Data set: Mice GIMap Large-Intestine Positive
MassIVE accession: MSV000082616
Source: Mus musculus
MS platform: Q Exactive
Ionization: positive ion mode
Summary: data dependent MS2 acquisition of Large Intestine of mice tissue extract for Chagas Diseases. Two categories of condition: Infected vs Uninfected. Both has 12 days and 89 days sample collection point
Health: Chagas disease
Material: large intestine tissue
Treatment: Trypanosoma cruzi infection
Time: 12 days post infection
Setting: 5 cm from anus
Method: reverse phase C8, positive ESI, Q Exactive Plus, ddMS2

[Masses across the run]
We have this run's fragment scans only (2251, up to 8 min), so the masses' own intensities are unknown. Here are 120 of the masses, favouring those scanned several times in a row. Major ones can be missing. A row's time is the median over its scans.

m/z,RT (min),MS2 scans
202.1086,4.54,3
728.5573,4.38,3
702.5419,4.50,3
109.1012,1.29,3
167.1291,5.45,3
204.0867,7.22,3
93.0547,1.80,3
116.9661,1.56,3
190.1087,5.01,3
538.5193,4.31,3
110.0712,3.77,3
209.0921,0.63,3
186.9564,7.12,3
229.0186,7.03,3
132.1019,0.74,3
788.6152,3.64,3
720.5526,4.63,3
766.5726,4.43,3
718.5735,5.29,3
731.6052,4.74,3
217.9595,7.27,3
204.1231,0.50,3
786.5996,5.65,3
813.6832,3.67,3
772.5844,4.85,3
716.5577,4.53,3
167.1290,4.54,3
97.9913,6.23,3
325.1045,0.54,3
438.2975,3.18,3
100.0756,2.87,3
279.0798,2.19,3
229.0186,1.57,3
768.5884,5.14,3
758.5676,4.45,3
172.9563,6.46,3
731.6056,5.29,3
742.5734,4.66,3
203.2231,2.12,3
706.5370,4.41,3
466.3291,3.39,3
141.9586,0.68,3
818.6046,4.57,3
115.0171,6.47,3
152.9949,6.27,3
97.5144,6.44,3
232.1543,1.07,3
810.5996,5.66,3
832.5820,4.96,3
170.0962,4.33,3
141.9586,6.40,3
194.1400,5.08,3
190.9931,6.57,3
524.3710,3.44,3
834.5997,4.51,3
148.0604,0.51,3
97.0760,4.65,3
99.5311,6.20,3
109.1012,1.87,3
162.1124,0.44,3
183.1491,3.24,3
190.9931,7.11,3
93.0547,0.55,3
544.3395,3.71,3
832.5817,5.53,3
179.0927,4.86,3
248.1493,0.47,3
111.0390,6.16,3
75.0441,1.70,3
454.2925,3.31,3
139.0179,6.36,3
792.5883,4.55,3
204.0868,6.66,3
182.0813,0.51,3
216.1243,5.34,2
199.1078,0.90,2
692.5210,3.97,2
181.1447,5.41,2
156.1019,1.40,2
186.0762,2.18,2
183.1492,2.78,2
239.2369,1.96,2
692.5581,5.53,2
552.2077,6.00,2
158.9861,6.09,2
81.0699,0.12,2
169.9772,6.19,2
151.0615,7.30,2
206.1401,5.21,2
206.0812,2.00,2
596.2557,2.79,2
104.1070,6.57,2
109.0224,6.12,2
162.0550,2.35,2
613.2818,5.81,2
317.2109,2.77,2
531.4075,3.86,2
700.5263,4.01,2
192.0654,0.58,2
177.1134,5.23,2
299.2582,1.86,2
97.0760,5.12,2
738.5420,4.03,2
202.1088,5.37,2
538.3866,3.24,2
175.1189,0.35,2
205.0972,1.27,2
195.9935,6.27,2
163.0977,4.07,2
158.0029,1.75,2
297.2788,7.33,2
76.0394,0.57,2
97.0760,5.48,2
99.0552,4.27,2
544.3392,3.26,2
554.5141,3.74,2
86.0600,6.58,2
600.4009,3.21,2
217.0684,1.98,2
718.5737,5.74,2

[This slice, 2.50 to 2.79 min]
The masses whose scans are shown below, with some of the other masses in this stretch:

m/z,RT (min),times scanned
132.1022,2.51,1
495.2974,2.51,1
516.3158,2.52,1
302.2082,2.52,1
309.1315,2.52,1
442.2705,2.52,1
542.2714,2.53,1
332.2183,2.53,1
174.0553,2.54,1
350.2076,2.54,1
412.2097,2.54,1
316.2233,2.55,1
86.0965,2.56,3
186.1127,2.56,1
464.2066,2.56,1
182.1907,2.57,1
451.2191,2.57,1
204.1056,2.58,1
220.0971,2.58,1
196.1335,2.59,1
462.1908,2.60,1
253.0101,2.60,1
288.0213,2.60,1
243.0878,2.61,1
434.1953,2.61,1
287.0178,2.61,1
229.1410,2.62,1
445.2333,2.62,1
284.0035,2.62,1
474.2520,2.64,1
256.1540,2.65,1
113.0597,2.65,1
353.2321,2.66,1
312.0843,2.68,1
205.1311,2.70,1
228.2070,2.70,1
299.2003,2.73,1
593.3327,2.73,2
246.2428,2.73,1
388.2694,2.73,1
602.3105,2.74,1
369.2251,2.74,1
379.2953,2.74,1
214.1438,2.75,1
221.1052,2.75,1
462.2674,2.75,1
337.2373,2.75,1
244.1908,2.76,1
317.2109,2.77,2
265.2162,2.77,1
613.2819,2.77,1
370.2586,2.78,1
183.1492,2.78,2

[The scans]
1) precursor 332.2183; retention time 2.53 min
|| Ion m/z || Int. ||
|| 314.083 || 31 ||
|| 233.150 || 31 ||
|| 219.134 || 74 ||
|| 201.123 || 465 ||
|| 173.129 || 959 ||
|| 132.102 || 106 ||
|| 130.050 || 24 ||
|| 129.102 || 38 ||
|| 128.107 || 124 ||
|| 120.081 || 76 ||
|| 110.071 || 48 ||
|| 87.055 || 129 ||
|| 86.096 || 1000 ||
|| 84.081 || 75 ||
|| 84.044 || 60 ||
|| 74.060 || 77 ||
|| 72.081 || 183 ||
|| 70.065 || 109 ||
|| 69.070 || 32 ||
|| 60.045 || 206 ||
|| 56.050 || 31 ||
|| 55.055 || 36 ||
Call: Likely formula C15H29N3O5 ([M+H]+, ion C15H30N3O5+). (p = 0.96).
Chance of each structure for C15H29N3O5 [M+H]+: Ile-Ser-Ile, CCC(C)C(N)C(=O)NC(CO)C(=O)NC(C(=O)O)C(C)CC: 0.11 | Leu-Ser-Leu, CC(C)CC(N)C(=O)NC(CO)C(=O)NC(CC(C)C)C(=O)O: 0.06 | Ile-Ser-Leu, CCC(C)C(N)C(=O)NC(CO)C(=O)NC(CC(C)C)C(=O)O: 0.04 | Leu-Ser-Ile, CCC(C)C(NC(=O)C(CO)NC(=O)C(N)CC(C)C)C(=O)O: 0.04 | something else: 0.75
Fragment ions: m/z 219.134 C9H19N2O4+ | m/z 201.123 C9H17N2O3+ | m/z 173.129 C8H17N2O2+ | m/z 132.102 C6H14NO2+ | m/z 128.107 C7H14NO+ | m/z 120.081 C8H10N+ | m/z 110.071 C5H8N3+ | m/z 87.055 C3H7N2O+ | m/z 86.096 C5H12N+ | m/z 84.081 C5H10N+ | m/z 84.044 C4H6NO+ | m/z 74.060 C3H8NO+ | m/z 72.081 C4H10N+ | m/z 70.065 C4H8N+ | m/z 60.045 C2H6NO+

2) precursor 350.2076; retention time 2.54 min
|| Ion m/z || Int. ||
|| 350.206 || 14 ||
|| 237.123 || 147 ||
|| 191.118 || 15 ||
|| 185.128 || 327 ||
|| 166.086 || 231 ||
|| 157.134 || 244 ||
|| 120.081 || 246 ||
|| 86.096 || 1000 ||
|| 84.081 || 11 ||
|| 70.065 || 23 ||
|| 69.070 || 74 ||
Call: Likely Ile-Ala-Phe, CCC(C)C(N)C(=O)NC(C)C(=O)NC(Cc1ccccc1)C(=O)O or a close isomer (C18H27N3O4, [M+H]+). (p = 0.73). Class: Polypeptides.
Fragment ions: m/z 350.206 C18H28N3O4+ precursor | m/z 237.123 C12H17N2O3+ | m/z 185.128 C9H17N2O2+ | m/z 166.086 C9H12NO2+ | m/z 157.134 C8H17N2O+ | m/z 120.081 C8H10N+ | m/z 86.096 C5H12N+ | m/z 69.070 C5H9+

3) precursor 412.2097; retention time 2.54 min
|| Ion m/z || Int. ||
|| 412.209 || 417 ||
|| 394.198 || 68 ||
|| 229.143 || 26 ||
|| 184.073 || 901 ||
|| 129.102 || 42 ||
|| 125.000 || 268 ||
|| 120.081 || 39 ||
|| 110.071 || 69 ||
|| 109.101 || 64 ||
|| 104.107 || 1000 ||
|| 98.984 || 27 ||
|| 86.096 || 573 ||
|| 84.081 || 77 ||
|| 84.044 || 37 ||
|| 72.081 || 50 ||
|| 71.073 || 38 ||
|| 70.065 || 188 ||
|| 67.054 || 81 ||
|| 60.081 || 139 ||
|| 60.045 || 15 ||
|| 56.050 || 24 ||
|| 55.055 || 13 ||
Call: Tentatively the lipid LPC 9:1;O (C17H34NO8P, [M+H]+). (p = 0.75).
Fragment ions: m/z 412.209 C17H35NO8P+ precursor | m/z 394.198 C17H33NO7P+ (H2O lost) | m/z 184.073 C5H15NO4P+ | m/z 125.000 C2H6O4P+ | m/z 109.101 C8H13+ | m/z 104.107 C5H14NO+ | m/z 86.096 C5H12N+ | m/z 84.081 C5H10N+ | m/z 72.081 C4H10N+ | m/z 70.065 C4H8N+ | m/z 67.054 C5H7+ | m/z 60.081 C3H10N+

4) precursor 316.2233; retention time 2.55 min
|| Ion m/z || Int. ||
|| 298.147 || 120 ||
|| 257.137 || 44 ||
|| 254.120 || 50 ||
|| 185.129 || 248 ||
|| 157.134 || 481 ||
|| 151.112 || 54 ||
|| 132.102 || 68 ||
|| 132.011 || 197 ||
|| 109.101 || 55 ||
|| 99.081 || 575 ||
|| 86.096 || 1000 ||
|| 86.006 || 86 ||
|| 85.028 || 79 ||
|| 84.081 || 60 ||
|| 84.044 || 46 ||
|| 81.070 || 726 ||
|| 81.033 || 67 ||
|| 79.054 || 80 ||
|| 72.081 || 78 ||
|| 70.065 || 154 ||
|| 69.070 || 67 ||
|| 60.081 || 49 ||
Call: Likely formula C15H29N3O4 ([M+H]+, ion C15H30N3O4+). This scan alone may not settle the call. (p = 0.90).
Fragment ions: m/z 185.129 C9H17N2O2+ | m/z 157.134 C8H17N2O+ | m/z 151.112 C10H15O+ | m/z 132.102 C6H14NO2+ | m/z 109.101 C8H13+ | m/z 99.081 C6H11O+ | m/z 86.096 C5H12N+ | m/z 85.028 C4H5O2+ | m/z 84.081 C5H10N+ | m/z 84.044 C4H6NO+ | m/z 81.070 C6H9+ | m/z 81.033 C5H5O+ | m/z 79.054 C6H7+ | m/z 72.081 C4H10N+ | m/z 70.065 C4H8N+ | m/z 69.070 C5H9+ | m/z 60.081 C3H10N+

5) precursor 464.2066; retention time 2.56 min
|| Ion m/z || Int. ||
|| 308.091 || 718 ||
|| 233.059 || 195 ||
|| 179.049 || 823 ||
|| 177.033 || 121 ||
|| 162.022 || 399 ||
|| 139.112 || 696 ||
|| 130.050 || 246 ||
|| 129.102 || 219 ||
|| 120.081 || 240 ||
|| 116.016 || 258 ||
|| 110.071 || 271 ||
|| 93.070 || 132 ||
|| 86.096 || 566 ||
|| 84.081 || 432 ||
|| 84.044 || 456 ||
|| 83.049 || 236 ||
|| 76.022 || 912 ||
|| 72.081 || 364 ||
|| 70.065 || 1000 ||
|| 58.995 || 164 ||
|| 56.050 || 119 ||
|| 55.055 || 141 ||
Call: Likely 4-hydroxynonenal glutathione, CCCCCC(O)C(CC=O)SCC(NC(=O)CCC(N)C(=O)O)C(=O)NCC(=O)O or a close isomer (C19H33N3O8S, [M+H]+). (p = 0.84). Class: Carboxylic acids and derivatives.
Fragment ions: m/z 308.091 C10H18N3O6S+ | m/z 162.022 C5H8NO3S+ | m/z 139.112 C9H15O+ | m/z 130.050 C5H8NO3+ | m/z 129.102 C6H13N2O+ | m/z 120.081 C8H10N+ | m/z 116.016 C4H6NOS+ | m/z 110.071 C5H8N3+ | m/z 93.070 C7H9+ | m/z 86.096 C5H12N+ | m/z 84.081 C5H10N+ | m/z 84.044 C4H6NO+ | m/z 83.049 C5H7O+ | m/z 76.022 C2H6NS+ | m/z 72.081 C4H10N+ | m/z 70.065 C4H8N+ | m/z 58.995 C2H3S+ | m/z 56.050 C3H6N+ | m/z 55.055 C4H7+

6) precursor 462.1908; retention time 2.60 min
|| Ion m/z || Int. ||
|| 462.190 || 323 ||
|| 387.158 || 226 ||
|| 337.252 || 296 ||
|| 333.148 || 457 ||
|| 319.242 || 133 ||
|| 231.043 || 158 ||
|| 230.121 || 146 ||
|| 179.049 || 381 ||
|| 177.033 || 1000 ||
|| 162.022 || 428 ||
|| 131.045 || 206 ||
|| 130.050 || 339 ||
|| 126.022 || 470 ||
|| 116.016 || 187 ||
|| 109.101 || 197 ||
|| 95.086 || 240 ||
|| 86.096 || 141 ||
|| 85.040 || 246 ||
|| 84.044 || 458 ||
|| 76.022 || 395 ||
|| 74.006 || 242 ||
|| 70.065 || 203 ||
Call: Likely formula C19H31N3O8S ([M+H]+, ion C19H32N3O8S+). (p = 0.79). Class: Carboxylic acids and derivatives. This scan alone may not settle the call.
Fragment ions: m/z 462.190 C19H32N3O8S+ precursor | m/z 387.158 C17H27N2O6S+ (C2H5NO2 lost) | m/z 333.148 C14H25N2O5S+ | m/z 230.121 C11H20NO2S+ | m/z 162.022 C5H8NO3S+ | m/z 131.045 C4H7N2O3+ | m/z 130.050 C5H8NO3+ | m/z 126.022 C2H8NO3S+ | m/z 116.016 C4H6NOS+ | m/z 109.101 C8H13+ | m/z 95.086 C7H11+ | m/z 86.096 C5H12N+ | m/z 85.040 C3H5N2O+ | m/z 84.044 C4H6NO+ | m/z 76.022 C2H6NS+ | m/z 74.006 C2H4NS+ | m/z 70.065 C4H8N+

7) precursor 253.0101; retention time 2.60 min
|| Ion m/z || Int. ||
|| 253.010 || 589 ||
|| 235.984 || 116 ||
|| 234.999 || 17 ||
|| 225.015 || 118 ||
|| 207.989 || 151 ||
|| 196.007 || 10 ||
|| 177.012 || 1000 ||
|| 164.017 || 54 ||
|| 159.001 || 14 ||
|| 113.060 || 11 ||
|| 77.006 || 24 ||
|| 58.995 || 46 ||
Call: Tentatively Oc1ccc2nc(C3=NC(O)CS3)sc2c1 (C10H8N2O2S2, [M+H]+). (p = 0.63). Class: Benzothiazoles.
Chance of each structure for C10H8N2O2S2 [M+H]+: Oc1ccc2nc(C3=NC(O)CS3)sc2c1: 0.63 | Oc1cccc2sc(C3=NC(O)CS3)nc12 (in silico): 0.03 | something else: 0.34
Fragment ions: m/z 253.010 C10H9N2O2S2+ precursor | m/z 235.984 C10H6NO2S2+ (NH3 lost) | m/z 225.015 C9H9N2OS2+ (CO lost) | m/z 207.989 C9H6NOS2+ (CH3NO lost) | m/z 177.012 C8H5N2OS+ (C2H4OS lost) | m/z 164.017 C8H6NOS+ (C2H3NOS lost) | m/z 58.995 C2H3S+

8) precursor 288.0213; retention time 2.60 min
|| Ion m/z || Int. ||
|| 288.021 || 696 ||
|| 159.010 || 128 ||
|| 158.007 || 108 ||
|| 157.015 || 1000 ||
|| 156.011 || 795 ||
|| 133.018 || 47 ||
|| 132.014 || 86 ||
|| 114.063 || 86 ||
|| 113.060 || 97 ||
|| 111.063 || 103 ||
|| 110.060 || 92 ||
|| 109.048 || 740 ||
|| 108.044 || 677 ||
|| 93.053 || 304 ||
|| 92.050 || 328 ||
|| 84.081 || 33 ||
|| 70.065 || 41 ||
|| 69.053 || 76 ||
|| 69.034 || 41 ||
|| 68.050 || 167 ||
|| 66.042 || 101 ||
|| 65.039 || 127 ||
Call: Tentatively Cc1onc(NS(=O)(=O)c2ccc(N)cc2)c1Cl (C10H10ClN3O3S, [M+H]+). This scan alone may not settle the call. (p = 0.56).
Chance of each structure for C10H10ClN3O3S [M+H]+: Cc1onc(NS(=O)(=O)c2ccc(N)cc2)c1Cl: 0.56 | something else: 0.44
Fragment ions: m/z 288.021 C10H11ClN3O3S+ precursor | m/z 159.010 C6H7O3S+ | m/z 156.011 C6H6NO2S+ | m/z 113.060 C6H9O2+ | m/z 110.060 C6H8NO+ | m/z 108.044 C6H6NO+ | m/z 92.050 C6H6N+ | m/z 70.065 C4H8N+ | m/z 69.034 C4H5O+ | m/z 68.050 C4H6N+ | m/z 65.039 C5H5+

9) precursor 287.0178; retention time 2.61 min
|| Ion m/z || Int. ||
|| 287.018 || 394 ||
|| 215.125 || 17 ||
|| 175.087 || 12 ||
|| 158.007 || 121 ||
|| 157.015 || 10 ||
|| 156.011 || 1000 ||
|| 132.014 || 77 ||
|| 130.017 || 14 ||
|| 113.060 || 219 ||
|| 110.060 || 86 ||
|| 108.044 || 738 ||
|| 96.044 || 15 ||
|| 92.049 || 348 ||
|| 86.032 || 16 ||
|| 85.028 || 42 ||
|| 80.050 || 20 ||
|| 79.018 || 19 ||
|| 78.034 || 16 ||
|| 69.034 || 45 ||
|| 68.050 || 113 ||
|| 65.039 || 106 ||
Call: Fragments with one fitting formula: 110.060 C6H8NO+, 108.044 C6H6NO+, 68.050 C4H6N+, 65.039 C5H5+.

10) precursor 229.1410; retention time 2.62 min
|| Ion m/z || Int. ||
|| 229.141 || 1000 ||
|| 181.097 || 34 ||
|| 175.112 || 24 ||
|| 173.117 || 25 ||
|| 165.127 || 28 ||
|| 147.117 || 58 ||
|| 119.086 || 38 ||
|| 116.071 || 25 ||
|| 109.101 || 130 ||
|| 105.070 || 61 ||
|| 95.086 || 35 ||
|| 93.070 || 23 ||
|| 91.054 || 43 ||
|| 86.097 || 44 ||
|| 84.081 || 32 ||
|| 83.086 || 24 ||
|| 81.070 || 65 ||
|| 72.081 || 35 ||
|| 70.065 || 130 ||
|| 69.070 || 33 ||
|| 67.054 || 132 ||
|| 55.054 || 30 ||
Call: Fragments with one fitting formula: 173.117 C9H17O3+, 86.097 C5H12N+, 84.081 C5H10N+, 72.081 C4H10N+, 70.065 C4H8N+.

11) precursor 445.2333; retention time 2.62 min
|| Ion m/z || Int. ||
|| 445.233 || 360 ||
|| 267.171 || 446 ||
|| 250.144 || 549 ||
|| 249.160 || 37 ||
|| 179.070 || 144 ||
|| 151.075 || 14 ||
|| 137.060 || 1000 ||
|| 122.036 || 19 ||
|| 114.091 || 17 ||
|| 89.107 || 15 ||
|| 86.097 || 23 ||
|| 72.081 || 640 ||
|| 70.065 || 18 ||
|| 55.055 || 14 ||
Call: Tentatively JBIR-94, COc1cc(CCC(=O)NCCCCNC(=O)CCc2ccc(O)c(OC)c2)ccc1O (C24H32N2O6, [M+H]+). (p = 0.69). Class: Phenols.
Chance of each structure for C24H32N2O6 [M+H]+: JBIR-94, COc1cc(CCC(=O)NCCCCNC(=O)CCc2ccc(O)c(OC)c2)ccc1O: 0.69 | something else: 0.31
Fragment ions: m/z 445.233 C24H33N2O6+ precursor | m/z 267.171 C14H23N2O3+ | m/z 250.144 C14H20NO3+ | m/z 179.070 C10H11O3+ | m/z 137.060 C8H9O2+ | m/z 72.081 C4H10N+

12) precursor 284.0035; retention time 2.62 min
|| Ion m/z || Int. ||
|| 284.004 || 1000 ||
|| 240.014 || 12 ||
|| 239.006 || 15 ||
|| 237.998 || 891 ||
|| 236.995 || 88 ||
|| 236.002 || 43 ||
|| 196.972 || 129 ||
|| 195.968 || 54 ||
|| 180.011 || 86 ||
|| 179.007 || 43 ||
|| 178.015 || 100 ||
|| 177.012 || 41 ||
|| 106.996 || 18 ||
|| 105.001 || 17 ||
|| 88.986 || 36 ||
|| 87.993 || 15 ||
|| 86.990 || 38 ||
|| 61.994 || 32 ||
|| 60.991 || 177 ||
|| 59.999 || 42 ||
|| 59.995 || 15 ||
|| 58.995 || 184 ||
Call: Neutral losses: CH2O2 to 237.998. Tentative formulas, best first: C11H10NO4S2+, score 0.08.

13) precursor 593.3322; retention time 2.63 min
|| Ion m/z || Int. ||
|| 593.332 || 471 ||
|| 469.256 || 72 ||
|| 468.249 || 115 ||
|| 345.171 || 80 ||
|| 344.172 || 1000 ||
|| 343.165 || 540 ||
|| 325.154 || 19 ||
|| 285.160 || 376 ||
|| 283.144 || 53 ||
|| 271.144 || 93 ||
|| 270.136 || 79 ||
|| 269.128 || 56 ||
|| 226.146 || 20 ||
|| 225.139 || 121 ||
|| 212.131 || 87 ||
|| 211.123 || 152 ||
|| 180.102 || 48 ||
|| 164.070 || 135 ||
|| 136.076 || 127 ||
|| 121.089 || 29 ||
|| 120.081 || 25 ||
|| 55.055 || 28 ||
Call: Likely formula C33H44N4O6 ([M+H]+, ion C33H45N4O6+). (p = 0.74). Class: Tetrapyrroles and derivatives.
Chance of each structure for C33H44N4O6 [M+H]+: CCC1=C(C)C(CC2=NC(=Cc3[nH]c(CC4NC(=O)C(C)C4CC)c(C)c3CCC(=O)O)C(CCC(=O)O)=C2C)NC1=O (in silico): 0.17 | something else: 0.83
Fragment ions: m/z 593.332 C33H45N4O6+ precursor | m/z 468.249 C26H34N3O5+ | m/z 344.172 C19H24N2O4+• | m/z 343.165 C19H23N2O4+ | m/z 285.160 C17H21N2O2+ | m/z 283.144 C17H19N2O2+ | m/z 271.144 C16H19N2O2+ | m/z 269.128 C16H17N2O2+ | m/z 225.139 C15H17N2+ | m/z 211.123 C14H15N2+ | m/z 180.102 C10H14NO2+ | m/z 164.070 C9H10NO2+ | m/z 136.076 C8H10NO+

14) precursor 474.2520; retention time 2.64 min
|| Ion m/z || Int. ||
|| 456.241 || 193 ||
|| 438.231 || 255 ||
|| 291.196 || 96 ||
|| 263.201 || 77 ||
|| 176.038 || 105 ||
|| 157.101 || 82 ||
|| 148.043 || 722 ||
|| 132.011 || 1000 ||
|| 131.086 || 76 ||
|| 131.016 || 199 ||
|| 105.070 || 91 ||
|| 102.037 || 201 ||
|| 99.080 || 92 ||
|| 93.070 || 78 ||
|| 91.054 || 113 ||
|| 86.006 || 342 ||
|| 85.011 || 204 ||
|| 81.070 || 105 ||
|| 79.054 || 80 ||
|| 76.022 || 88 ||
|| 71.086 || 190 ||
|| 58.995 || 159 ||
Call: Likely formula C23H39NO7S ([M+H]+, ion C23H40NO7S+). (p = 0.86). Class: Carboxylic acids and derivatives.
Fragment ions: m/z 456.241 C23H38NO6S+ (H2O lost) | m/z 438.231 C23H36NO5S+ (2 H2O lost) | m/z 291.196 C18H27O3+ | m/z 263.201 C17H27O2+ | m/z 176.038 C6H10NO3S+ | m/z 157.101 C12H13+ | m/z 148.043 C5H10NO2S+ | m/z 132.011 C4H6NO2S+ | m/z 131.086 C10H11+ | m/z 131.016 C5H7O2S+ | m/z 105.070 C8H9+ | m/z 102.037 C4H8NS+ | m/z 99.080 C6H11O+ | m/z 93.070 C7H9+ | m/z 91.054 C7H7+ | m/z 86.006 C3H4NS+ | m/z 85.011 C4H5S+ | m/z 81.070 C6H9+ | m/z 79.054 C6H7+ | m/z 76.022 C2H6NS+ | m/z 71.086 C5H11+ | m/z 58.995 C2H3S+

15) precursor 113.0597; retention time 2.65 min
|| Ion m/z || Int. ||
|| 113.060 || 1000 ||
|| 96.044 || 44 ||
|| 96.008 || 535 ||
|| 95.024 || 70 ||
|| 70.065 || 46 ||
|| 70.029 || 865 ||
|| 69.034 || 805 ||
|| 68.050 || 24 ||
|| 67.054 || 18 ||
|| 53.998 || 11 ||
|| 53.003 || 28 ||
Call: Composition C6H9O2+; not identified further.

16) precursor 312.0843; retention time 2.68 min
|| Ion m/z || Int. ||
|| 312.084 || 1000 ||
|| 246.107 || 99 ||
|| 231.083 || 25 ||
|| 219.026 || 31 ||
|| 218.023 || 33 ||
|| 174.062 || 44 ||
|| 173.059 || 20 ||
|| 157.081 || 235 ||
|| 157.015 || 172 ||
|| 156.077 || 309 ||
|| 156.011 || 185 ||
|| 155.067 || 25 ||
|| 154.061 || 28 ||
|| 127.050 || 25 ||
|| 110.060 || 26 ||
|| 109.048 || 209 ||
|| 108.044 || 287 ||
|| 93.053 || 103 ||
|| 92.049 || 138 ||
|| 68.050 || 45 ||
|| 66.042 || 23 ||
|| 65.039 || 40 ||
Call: Fragments with one fitting formula: 156.077 C6H10N3O2+, 154.061 C6H8N3O2+, 127.050 C5H7N2O2+, 110.060 C6H8NO+, 108.044 C6H6NO+, 92.049 C6H6N+, 68.050 C4H6N+, 65.039 C5H5+.

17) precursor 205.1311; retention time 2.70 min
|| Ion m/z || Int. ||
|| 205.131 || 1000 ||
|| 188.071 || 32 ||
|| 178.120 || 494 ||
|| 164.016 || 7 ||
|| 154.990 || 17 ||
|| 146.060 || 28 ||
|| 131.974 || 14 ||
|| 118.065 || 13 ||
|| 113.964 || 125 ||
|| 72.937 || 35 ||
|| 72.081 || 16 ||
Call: Tentative composition C10H18N2NaO+. (p = 0.77).
Fragment ions: m/z 205.131 C10H18N2NaO+ precursor | m/z 178.120 C9H17NNaO+ (HCN lost)

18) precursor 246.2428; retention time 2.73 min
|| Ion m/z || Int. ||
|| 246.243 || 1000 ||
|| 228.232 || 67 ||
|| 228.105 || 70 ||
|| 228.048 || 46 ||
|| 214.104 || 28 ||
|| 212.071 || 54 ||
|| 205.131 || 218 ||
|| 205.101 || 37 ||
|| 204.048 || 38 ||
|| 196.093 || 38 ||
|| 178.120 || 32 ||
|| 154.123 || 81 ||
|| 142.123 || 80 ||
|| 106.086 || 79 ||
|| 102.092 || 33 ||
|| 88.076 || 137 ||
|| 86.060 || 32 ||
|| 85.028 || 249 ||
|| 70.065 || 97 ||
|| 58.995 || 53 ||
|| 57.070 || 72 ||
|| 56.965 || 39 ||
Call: Composition C14H32NO2+; not identified further.

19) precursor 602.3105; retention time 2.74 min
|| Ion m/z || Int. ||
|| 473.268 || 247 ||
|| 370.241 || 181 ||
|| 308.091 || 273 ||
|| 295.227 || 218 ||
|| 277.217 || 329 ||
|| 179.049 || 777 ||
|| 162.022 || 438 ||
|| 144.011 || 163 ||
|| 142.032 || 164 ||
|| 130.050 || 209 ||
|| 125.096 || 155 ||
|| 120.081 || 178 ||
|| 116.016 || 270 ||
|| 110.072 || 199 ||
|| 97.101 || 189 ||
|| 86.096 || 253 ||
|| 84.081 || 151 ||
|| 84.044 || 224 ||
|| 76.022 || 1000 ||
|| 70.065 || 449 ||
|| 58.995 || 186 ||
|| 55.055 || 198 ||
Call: Likely formula C28H47N3O9S ([M+H]+, ion C28H48N3O9S+). (p = 0.82). Class: Carboxylic acids and derivatives.
Fragment ions: m/z 473.268 C23H41N2O6S+ | m/z 370.241 C20H36NO3S+ | m/z 295.227 C18H31O3+ | m/z 277.217 C18H29O2+ | m/z 162.022 C5H8NO3S+ | m/z 144.011 C5H6NO2S+ | m/z 142.032 C6H8NOS+ | m/z 130.050 C5H8NO3+ | m/z 125.096 C8H13O+ | m/z 120.081 C8H10N+ | m/z 116.016 C4H6NOS+ | m/z 110.072 C5H8N3+ | m/z 97.101 C7H13+ | m/z 86.096 C5H12N+ | m/z 84.081 C5H10N+ | m/z 84.044 C4H6NO+ | m/z 76.022 C2H6NS+ | m/z 70.065 C4H8N+ | m/z 58.995 C2H3S+ | m/z 55.055 C4H7+

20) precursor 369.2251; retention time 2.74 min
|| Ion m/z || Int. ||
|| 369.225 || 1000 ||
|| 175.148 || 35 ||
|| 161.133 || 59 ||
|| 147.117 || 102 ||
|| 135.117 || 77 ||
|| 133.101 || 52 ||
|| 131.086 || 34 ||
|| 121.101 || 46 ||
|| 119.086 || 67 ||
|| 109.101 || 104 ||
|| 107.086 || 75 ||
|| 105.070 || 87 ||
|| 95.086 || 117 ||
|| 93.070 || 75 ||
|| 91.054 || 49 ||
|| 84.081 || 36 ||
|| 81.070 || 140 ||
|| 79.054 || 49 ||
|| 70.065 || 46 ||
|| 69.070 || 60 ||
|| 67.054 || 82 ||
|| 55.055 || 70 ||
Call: Fragments with one fitting formula: 161.133 C12H17+, 147.117 C11H15+, 135.117 C10H15+, 133.101 C10H13+, 131.086 C10H11+, 121.101 C9H13+, 119.086 C9H11+, 109.101 C8H13+, 107.086 C8H11+, 105.070 C8H9+, 95.086 C7H11+, 93.070 C7H9+, 91.054 C7H7+, 84.081 C5H10N+, 81.070 C6H9+, 79.054 C6H7+, 70.065 C4H8N+, 69.070 C5H9+, 67.054 C5H7+, 55.055 C4H7+.

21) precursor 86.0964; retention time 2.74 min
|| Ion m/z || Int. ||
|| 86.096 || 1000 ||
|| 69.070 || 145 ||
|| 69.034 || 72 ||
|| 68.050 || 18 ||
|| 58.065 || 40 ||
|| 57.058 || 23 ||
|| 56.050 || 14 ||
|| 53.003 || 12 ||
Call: Likely formula C5H11N ([M+H]+, ion C5H12N+). (p = 0.80).
Chance of each structure for C5H11N [M+H]+: pentan-2-imine, CCCC(C)=N: 0.06 | Piperidine, C1CCNCC1: 0.06 | something else: 0.88
Fragment ions: m/z 86.096 C5H12N+ precursor | m/z 69.070 C5H9+ (NH3 lost) | m/z 58.065 C3H8N+ (C2H4 lost) | m/z 56.050 C3H6N+ (C2H6 lost)

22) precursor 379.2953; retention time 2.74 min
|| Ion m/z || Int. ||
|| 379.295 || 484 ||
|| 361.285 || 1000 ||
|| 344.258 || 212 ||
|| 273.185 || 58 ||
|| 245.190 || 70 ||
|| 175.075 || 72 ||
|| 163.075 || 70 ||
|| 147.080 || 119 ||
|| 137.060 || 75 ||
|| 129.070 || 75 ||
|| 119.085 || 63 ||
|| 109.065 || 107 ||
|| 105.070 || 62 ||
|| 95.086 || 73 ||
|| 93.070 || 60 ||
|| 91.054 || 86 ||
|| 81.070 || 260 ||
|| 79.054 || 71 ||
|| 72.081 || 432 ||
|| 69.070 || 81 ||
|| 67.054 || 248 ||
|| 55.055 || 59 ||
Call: Likely formula C22H38N2O3 ([M+H]+, ion C22H39N2O3+). (p = 0.74).
Fragment ions: m/z 379.295 C22H39N2O3+ precursor | m/z 361.285 C22H37N2O2+ (H2O lost) | m/z 344.258 C22H34NO2+ (H2O + NH3 lost) | m/z 245.190 C17H25O+ | m/z 175.075 C11H11O2+ | m/z 163.075 C10H11O2+ | m/z 147.080 C10H11O+ | m/z 137.060 C8H9O2+ | m/z 129.070 C10H9+ | m/z 119.085 C9H11+ | m/z 109.065 C7H9O+ | m/z 105.070 C8H9+ | m/z 95.086 C7H11+ | m/z 93.070 C7H9+ | m/z 91.054 C7H7+ | m/z 81.070 C6H9+ | m/z 79.054 C6H7+ | m/z 72.081 C4H10N+ | m/z 69.070 C5H9+ | m/z 67.054 C5H7+ | m/z 55.055 C4H7+

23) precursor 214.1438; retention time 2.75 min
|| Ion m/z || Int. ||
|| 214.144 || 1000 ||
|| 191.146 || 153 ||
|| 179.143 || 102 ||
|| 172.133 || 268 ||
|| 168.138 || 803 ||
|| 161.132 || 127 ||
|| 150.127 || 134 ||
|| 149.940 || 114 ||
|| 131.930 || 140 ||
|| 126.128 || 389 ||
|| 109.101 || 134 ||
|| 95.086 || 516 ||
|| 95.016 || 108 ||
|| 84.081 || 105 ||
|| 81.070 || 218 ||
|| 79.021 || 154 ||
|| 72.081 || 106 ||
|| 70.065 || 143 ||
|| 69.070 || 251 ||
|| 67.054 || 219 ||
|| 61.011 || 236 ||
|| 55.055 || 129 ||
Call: Composition C11H20NO3+; not identified further. (p = 0.99).
Fragment ions: m/z 214.144 C11H20NO3+ precursor | m/z 172.133 C9H18NO2+ (C2H2O lost) | m/z 168.138 C10H18NO+ (CH2O2 lost) | m/z 150.127 C10H16N+ (CH2O2 + H2O lost) | m/z 126.128 C8H16N+ (C3H4O3 lost) | m/z 109.101 C8H13+ | m/z 95.086 C7H11+ | m/z 84.081 C5H10N+ | m/z 81.070 C6H9+ | m/z 72.081 C4H10N+ | m/z 70.065 C4H8N+ | m/z 69.070 C5H9+ | m/z 67.054 C5H7+ | m/z 55.055 C4H7+

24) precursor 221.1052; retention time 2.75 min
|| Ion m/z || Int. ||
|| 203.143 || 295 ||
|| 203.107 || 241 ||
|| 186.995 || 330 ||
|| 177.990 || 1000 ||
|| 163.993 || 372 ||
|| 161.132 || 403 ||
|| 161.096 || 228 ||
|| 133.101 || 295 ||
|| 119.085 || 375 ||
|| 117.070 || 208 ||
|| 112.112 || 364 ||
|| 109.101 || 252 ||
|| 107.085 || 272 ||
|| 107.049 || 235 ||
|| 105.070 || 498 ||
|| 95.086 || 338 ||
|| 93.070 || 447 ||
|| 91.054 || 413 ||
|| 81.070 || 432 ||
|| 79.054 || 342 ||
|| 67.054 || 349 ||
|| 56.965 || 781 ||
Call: Composition C10H18KN2O+; not identified further. This ion alone may not settle the call. (p = 0.94).
Fragment ions: m/z 133.101 C10H13+ | m/z 119.085 C9H11+ | m/z 117.070 C9H9+ | m/z 112.112 C7H14N+ | m/z 109.101 C8H13+ | m/z 107.085 C8H11+ | m/z 107.049 C7H7O+ | m/z 105.070 C8H9+ | m/z 95.086 C7H11+ | m/z 93.070 C7H9+ | m/z 91.054 C7H7+ | m/z 81.070 C6H9+ | m/z 79.054 C6H7+ | m/z 67.054 C5H7+

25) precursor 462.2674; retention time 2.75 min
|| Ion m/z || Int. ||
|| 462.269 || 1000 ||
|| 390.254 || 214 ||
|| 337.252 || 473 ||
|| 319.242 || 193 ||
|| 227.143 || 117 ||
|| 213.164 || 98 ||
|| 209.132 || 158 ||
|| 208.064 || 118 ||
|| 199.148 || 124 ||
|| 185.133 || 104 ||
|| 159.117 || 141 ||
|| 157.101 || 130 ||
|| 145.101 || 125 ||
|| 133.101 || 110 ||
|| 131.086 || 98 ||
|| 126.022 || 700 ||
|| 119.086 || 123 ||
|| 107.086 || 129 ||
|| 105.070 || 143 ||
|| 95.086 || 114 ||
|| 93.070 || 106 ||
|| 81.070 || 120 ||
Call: Tentative composition C26H40NO4S+. (p = 0.64).
Fragment ions: m/z 462.269 C26H40NO4S+ precursor | m/z 337.252 C24H33O+ | m/z 319.242 C24H31+ | m/z 227.143 C16H19O+ | m/z 213.164 C16H21+ | m/z 209.132 C16H17+ | m/z 208.064 C7H14NO4S+ | m/z 199.148 C15H19+ | m/z 185.133 C14H17+ | m/z 159.117 C12H15+ | m/z 157.101 C12H13+ | m/z 145.101 C11H13+ | m/z 133.101 C10H13+ | m/z 131.086 C10H11+ | m/z 126.022 C2H8NO3S+ | m/z 119.086 C9H11+ | m/z 107.086 C8H11+ | m/z 105.070 C8H9+ | m/z 95.086 C7H11+ | m/z 93.070 C7H9+ | m/z 81.070 C6H9+

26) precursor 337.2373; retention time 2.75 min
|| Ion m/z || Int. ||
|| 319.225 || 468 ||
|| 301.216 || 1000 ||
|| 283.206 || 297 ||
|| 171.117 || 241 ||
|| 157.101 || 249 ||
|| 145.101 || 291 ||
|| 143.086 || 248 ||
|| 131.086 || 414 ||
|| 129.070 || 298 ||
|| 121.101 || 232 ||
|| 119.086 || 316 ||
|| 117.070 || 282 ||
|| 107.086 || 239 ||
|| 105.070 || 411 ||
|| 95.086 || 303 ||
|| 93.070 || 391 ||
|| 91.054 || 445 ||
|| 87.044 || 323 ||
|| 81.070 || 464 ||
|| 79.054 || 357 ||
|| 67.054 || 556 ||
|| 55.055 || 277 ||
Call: Composition C20H33O4+; not identified further. (p = 1.00).
Fragment ions: m/z 301.216 C20H29O2+ (2 H2O lost) | m/z 283.206 C20H27O+ (3 H2O lost) | m/z 171.117 C13H15+ | m/z 157.101 C12H13+ | m/z 145.101 C11H13+ | m/z 143.086 C11H11+ | m/z 131.086 C10H11+ | m/z 129.070 C10H9+ | m/z 121.101 C9H13+ | m/z 119.086 C9H11+ | m/z 117.070 C9H9+ | m/z 107.086 C8H11+ | m/z 105.070 C8H9+ | m/z 95.086 C7H11+ | m/z 93.070 C7H9+ | m/z 91.054 C7H7+ | m/z 87.044 C4H7O2+ | m/z 81.070 C6H9+ | m/z 79.054 C6H7+ | m/z 67.054 C5H7+ | m/z 55.055 C4H7+

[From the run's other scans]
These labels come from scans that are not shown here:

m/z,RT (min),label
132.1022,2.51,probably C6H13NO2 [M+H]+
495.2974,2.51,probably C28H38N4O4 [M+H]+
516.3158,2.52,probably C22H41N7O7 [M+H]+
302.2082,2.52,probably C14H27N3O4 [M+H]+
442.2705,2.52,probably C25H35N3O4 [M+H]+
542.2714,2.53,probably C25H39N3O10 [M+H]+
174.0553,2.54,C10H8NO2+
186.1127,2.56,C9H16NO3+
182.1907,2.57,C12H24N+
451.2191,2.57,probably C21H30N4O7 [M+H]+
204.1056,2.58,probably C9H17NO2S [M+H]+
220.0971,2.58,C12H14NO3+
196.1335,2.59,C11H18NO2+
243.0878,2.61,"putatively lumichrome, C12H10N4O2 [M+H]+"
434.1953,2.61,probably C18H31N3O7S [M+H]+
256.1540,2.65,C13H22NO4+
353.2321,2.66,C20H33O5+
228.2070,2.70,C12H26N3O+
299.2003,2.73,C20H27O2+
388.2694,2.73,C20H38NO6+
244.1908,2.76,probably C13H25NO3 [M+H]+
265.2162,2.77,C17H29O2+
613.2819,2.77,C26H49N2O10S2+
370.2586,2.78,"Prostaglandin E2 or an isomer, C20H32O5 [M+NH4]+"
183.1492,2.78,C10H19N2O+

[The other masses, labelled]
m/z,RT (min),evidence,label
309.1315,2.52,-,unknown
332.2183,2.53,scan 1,probably C15H29N3O5 [M+H]+
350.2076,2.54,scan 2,"likely Ile-Ala-Phe or an isomer, C18H27N3O4 [M+H]+"
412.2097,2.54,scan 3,"tentatively LPC 9:1;O, C17H34NO8P [M+H]+"
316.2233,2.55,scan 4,probably C15H29N3O4 [M+H]+
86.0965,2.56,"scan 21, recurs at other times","probably C5H11N [M+H]+ (perhaps background, or a peak's tail)"
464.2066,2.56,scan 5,"likely 4-hydroxynonenal glutathione or an isomer, C19H33N3O8S [M+H]+"
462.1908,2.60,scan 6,probably C19H31N3O8S [M+H]+
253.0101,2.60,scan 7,"tentatively Oc1ccc2nc(C3=NC(O)CS3)sc2c1, C10H8N2O2S2 [M+H]+"
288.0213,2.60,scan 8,"tentatively Cc1onc(NS(=O)(=O)c2ccc(N)cc2)c1Cl, C10H10ClN3O3S [M+H]+, often an added standard"
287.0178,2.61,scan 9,unknown
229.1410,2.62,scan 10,unknown
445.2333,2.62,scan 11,"tentatively JBIR-94, C24H32N2O6 [M+H]+"
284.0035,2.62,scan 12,unknown
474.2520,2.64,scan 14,probably C23H39NO7S [M+H]+
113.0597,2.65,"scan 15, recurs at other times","probably C6H9O2+ (perhaps background, or a peak's tail)"
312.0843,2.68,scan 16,unknown
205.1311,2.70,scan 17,tentatively C10H18N2NaO+
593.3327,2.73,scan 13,probably C33H44N4O6 [M+H]+
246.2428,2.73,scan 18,probably C14H32NO2+
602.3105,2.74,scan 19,probably C28H47N3O9S [M+H]+
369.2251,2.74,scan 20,unknown
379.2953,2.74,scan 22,probably C22H38N2O3 [M+H]+
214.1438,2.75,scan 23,C11H20NO3+
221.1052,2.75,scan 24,probably C10H18KN2O+
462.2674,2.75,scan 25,tentatively C26H40NO4S+
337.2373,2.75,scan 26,C20H33O4+
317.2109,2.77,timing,probably [M+H-2H2O]+ of the molecule that gives 370.2586 (Prostaglandin E2 or an isomer)

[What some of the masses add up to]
- At 2.78 min, 2 masses probably come from one molecule, Prostaglandin E2 or an isomer (C20H32O5): 370.2586 [M+NH4]+ and 317.2109 [M+H-2H2O]+.